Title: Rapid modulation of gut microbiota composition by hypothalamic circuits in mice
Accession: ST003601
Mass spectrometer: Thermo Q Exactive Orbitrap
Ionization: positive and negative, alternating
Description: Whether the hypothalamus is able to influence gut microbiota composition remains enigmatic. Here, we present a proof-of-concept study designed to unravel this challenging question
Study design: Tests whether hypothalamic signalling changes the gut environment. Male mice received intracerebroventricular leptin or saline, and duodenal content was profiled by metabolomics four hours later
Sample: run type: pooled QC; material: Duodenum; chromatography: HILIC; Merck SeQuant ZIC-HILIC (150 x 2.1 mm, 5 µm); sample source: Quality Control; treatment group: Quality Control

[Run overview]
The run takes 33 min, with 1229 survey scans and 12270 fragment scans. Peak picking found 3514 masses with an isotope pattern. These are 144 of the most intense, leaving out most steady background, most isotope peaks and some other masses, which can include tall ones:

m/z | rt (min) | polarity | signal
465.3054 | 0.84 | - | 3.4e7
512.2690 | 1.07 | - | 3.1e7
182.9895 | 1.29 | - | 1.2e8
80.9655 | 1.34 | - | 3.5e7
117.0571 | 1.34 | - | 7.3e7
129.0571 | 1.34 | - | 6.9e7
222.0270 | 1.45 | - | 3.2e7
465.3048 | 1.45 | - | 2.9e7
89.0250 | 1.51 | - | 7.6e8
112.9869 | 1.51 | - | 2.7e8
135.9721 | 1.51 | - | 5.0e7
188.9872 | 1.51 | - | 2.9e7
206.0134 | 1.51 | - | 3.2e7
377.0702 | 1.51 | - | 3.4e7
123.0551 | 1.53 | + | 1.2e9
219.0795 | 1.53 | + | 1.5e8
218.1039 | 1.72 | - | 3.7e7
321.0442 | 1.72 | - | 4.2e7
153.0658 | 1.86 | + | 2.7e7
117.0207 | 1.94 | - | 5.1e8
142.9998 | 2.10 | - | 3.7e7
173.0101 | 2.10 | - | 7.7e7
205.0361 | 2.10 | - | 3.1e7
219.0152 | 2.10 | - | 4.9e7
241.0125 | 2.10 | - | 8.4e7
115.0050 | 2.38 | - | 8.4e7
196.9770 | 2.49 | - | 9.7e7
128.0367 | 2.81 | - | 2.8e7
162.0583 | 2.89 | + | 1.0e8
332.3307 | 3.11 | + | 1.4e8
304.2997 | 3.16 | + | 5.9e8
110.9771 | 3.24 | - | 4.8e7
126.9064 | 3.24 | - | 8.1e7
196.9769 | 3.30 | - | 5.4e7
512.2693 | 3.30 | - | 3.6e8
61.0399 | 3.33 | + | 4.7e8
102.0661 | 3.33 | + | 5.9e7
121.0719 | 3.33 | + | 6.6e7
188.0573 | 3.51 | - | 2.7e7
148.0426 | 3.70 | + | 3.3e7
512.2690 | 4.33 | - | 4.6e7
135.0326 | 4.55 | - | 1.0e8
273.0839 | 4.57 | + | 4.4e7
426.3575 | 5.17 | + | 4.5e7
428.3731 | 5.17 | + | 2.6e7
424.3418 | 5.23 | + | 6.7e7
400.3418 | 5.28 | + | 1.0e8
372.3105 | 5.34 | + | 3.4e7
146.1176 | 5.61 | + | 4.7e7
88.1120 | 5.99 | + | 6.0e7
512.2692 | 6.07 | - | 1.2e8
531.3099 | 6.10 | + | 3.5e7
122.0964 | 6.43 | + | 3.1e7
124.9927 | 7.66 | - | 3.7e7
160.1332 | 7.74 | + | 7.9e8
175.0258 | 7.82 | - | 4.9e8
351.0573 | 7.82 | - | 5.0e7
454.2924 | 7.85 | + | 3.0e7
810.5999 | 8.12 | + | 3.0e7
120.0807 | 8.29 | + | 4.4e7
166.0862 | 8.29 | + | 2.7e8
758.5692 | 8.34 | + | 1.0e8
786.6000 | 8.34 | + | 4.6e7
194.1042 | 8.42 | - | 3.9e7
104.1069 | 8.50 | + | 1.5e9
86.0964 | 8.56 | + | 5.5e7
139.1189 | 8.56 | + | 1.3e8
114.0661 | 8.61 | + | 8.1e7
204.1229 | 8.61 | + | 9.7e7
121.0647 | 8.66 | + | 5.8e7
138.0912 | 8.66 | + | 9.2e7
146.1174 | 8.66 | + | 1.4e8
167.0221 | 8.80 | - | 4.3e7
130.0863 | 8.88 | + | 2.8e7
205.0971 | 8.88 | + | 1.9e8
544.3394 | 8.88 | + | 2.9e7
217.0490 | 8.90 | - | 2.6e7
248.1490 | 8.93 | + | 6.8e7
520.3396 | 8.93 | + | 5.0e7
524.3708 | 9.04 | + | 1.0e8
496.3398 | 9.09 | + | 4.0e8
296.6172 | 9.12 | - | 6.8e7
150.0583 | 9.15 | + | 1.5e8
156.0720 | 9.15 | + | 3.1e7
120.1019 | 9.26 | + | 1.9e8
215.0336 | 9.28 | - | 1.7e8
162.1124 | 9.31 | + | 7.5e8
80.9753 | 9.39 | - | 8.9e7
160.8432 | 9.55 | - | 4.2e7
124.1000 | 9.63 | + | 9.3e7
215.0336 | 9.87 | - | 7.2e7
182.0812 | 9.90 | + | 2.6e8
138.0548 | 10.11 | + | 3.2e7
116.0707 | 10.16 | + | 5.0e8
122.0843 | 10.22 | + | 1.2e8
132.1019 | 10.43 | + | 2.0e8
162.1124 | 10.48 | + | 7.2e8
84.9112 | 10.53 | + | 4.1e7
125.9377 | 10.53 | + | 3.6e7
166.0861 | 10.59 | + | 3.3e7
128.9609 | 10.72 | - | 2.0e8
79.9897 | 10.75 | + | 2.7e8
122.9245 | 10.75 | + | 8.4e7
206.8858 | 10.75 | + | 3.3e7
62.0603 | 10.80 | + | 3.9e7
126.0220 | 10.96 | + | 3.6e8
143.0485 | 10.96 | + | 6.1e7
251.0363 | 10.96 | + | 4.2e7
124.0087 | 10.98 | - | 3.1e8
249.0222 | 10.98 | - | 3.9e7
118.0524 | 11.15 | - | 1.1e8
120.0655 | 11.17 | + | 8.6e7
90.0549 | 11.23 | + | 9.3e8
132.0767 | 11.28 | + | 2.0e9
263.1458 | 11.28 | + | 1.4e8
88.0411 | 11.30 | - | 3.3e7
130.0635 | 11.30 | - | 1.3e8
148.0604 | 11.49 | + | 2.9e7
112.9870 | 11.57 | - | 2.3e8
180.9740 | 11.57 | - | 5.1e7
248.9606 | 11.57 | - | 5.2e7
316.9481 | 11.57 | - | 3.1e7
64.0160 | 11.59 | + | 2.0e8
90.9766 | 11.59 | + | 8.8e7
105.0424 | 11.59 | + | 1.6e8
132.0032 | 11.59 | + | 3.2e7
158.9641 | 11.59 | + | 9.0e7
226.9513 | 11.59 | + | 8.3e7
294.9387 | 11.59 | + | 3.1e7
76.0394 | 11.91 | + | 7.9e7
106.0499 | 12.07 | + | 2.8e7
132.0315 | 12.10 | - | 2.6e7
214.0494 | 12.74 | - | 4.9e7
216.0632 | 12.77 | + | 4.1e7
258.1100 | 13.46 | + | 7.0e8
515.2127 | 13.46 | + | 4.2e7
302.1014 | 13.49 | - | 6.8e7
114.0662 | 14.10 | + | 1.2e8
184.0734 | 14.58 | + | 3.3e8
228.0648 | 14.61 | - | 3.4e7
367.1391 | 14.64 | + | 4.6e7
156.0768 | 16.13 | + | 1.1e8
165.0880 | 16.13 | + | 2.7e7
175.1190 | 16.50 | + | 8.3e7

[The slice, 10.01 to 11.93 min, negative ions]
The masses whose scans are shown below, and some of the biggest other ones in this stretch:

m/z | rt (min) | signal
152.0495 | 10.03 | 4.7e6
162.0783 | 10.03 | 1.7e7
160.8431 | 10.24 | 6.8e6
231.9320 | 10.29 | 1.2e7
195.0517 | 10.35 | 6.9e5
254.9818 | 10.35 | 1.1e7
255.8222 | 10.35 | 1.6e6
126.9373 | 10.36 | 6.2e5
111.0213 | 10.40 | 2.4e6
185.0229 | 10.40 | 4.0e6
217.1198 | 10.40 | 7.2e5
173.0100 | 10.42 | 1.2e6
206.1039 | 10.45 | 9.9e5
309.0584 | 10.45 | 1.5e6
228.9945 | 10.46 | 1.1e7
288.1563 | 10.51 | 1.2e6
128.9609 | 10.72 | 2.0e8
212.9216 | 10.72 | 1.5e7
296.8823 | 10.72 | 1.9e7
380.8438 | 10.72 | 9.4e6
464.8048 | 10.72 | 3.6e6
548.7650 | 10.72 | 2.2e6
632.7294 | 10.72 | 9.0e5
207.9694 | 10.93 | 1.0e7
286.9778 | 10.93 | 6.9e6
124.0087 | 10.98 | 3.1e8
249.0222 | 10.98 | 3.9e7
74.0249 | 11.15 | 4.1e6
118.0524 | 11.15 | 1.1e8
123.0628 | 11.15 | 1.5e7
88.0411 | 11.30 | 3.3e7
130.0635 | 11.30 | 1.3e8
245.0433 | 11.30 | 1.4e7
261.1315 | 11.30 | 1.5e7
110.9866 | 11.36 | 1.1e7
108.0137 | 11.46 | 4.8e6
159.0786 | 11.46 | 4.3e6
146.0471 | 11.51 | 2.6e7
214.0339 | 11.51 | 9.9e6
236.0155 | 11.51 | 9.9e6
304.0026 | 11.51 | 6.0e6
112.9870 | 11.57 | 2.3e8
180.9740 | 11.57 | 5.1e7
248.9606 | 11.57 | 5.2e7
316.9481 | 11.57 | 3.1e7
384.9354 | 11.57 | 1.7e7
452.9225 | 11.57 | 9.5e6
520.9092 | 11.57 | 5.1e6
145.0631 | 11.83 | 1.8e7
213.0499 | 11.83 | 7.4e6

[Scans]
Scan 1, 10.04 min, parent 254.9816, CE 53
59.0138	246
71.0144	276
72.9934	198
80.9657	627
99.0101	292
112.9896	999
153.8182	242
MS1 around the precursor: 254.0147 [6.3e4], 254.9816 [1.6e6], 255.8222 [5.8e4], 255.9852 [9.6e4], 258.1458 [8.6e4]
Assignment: Likely inorganic or metal-containing ion. This scan alone may not settle the call.

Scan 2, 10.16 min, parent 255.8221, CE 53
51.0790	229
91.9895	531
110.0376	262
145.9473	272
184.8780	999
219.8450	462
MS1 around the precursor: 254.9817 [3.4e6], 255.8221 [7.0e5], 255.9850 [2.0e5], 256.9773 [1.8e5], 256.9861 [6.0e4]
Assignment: Likely inorganic or metal-containing ion. This scan alone may not settle the call.

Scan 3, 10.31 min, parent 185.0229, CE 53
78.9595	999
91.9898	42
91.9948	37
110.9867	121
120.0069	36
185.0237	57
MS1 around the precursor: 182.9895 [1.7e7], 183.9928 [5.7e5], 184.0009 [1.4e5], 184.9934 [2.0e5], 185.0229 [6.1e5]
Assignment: Likely inorganic or metal-containing ion.

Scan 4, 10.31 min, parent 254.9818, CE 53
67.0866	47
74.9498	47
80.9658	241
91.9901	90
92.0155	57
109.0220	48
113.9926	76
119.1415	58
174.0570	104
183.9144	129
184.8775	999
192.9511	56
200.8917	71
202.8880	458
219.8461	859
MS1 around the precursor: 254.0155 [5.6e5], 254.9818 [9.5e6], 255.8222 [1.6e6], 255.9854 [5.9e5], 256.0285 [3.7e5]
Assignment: Likely inorganic or metal-containing ion.

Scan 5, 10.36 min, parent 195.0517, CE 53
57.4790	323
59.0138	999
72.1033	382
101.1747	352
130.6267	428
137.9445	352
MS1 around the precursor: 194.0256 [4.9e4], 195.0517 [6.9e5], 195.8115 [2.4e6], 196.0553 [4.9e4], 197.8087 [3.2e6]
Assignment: Ion formula probably C6H11O7-. This scan alone may not settle the call. Some main peaks are unassigned, so the spectrum may be mixed.

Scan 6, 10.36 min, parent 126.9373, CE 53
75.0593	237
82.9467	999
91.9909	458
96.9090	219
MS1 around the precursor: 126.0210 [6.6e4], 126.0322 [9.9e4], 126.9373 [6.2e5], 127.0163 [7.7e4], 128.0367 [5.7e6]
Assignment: Likely inorganic or metal-containing ion. This scan alone may not settle the call.

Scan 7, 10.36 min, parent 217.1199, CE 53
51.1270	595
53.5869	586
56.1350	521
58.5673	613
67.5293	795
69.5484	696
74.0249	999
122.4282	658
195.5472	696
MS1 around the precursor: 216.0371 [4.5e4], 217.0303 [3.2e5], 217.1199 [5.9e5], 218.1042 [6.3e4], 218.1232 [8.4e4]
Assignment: Ion formula probably C9H17N2O4-. This scan alone may not settle the call. Some main peaks are unassigned, so the spectrum may be mixed.

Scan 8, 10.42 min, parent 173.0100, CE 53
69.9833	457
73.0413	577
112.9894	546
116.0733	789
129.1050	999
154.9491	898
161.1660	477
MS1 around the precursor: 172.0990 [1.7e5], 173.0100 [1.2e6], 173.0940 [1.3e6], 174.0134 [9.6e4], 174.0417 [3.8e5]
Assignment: Likely inorganic or metal-containing ion. This scan alone may not settle the call. The spectrum may be mixed.

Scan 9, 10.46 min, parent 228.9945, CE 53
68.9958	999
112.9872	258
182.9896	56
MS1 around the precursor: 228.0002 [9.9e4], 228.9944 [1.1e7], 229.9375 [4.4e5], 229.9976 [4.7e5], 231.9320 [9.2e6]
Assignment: Ion formula probably C4H3F6O4-.
Annotated peaks: 68.9958 CF3-; 182.9896 C3HF6O2- (loss of CH2O2)

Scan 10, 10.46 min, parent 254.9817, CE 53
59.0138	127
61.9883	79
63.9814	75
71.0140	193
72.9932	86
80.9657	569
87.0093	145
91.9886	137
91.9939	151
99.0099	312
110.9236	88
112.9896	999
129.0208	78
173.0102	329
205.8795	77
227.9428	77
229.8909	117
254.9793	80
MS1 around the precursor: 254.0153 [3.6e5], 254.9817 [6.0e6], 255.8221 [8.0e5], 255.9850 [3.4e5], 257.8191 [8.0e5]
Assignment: Ion formula probably C6H7O9S-.

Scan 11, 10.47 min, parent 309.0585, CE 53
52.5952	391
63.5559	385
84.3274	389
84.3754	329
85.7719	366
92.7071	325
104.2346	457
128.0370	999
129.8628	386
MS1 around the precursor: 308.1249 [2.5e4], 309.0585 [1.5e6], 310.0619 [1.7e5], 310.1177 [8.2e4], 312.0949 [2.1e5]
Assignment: The ion is C10H17N2O5S2-. This scan alone may not settle the call. Some main peaks are unassigned, so the spectrum may be mixed.

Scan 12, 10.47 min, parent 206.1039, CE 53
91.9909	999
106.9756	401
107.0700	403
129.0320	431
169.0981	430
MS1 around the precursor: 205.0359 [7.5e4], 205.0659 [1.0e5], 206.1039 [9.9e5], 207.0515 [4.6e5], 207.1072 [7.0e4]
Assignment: Ion formula probably C8H16NO5-. This scan alone may not settle the call.

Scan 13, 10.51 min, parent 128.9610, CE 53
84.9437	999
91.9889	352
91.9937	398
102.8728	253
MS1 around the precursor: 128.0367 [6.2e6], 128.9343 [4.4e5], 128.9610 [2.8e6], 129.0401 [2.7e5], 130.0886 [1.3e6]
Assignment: Likely inorganic or metal-containing ion. This scan alone may not settle the call.

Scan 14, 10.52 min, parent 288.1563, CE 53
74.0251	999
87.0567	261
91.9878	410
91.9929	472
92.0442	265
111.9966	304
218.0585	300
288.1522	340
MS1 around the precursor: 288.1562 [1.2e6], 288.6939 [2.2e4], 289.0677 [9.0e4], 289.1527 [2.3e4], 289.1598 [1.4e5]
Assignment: Ion formula probably C12H22N3O5-. This scan alone may not settle the call. Some main peaks are unassigned, so the spectrum may be mixed.

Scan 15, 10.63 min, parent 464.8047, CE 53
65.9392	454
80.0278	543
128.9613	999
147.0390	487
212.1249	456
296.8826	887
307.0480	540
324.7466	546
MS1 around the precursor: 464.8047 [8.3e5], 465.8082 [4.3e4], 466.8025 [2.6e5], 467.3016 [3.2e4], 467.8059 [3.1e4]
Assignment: Likely inorganic or metal-containing ion. This scan alone may not settle the call.

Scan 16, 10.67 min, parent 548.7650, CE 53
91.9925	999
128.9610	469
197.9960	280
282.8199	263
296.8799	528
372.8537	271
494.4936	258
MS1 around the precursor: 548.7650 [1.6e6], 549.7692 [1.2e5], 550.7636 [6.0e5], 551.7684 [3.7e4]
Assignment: Likely inorganic or metal-containing ion.

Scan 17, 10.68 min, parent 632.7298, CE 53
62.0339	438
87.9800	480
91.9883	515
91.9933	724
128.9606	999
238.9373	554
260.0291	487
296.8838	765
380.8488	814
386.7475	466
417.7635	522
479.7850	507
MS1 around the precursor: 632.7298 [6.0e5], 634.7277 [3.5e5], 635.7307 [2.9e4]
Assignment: Likely inorganic or metal-containing ion.

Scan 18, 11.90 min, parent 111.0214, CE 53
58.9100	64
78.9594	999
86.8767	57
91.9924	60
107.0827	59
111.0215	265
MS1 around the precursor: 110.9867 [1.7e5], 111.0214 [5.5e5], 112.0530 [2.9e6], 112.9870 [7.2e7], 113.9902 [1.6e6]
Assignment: Likely inorganic or metal-containing ion. This scan alone may not settle the call.

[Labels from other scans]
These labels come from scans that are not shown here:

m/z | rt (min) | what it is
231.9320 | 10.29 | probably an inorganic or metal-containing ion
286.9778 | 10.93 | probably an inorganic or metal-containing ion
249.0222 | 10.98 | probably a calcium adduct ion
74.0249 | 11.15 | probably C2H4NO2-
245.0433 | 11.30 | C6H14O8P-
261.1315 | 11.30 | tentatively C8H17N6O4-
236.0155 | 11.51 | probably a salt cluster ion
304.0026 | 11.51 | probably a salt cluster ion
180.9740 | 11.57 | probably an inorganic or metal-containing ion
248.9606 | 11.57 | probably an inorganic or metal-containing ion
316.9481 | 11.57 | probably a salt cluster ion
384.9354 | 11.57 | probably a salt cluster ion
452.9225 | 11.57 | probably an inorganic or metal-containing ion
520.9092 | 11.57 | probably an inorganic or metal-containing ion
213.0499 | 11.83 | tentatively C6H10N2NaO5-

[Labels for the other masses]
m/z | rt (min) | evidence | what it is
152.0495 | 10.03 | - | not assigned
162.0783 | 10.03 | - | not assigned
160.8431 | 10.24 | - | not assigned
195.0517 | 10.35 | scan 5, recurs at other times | tentatively C6H11O7- (the spectrum may be mixed) (perhaps background, or a peak's tail)
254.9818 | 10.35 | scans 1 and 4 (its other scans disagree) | probably an inorganic or metal-containing ion
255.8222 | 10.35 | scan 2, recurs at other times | probably an inorganic or metal-containing ion (perhaps background, or a peak's tail)
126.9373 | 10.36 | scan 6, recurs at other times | probably an inorganic or metal-containing ion (perhaps background, or a peak's tail)
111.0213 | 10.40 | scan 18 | probably an inorganic or metal-containing ion
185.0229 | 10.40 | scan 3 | probably an inorganic or metal-containing ion
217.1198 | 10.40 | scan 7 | tentatively C9H17N2O4- (the spectrum may be mixed)
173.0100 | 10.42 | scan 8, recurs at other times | probably an inorganic or metal-containing ion (perhaps background, or a peak's tail)
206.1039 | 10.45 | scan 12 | tentatively C8H16NO5-
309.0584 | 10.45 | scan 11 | probably C10H17N2O5S2- (the spectrum may be mixed)
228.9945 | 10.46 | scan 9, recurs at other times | tentatively C4H3F6O4- (perhaps background, or a peak's tail)
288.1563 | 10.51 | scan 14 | tentatively C12H22N3O5- (the spectrum may be mixed)
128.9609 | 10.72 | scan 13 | probably an inorganic or metal-containing ion
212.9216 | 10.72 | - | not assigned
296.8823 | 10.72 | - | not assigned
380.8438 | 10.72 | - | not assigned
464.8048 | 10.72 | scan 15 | probably an inorganic or metal-containing ion
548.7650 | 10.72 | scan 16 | probably an inorganic or metal-containing ion
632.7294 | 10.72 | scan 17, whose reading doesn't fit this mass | not assigned
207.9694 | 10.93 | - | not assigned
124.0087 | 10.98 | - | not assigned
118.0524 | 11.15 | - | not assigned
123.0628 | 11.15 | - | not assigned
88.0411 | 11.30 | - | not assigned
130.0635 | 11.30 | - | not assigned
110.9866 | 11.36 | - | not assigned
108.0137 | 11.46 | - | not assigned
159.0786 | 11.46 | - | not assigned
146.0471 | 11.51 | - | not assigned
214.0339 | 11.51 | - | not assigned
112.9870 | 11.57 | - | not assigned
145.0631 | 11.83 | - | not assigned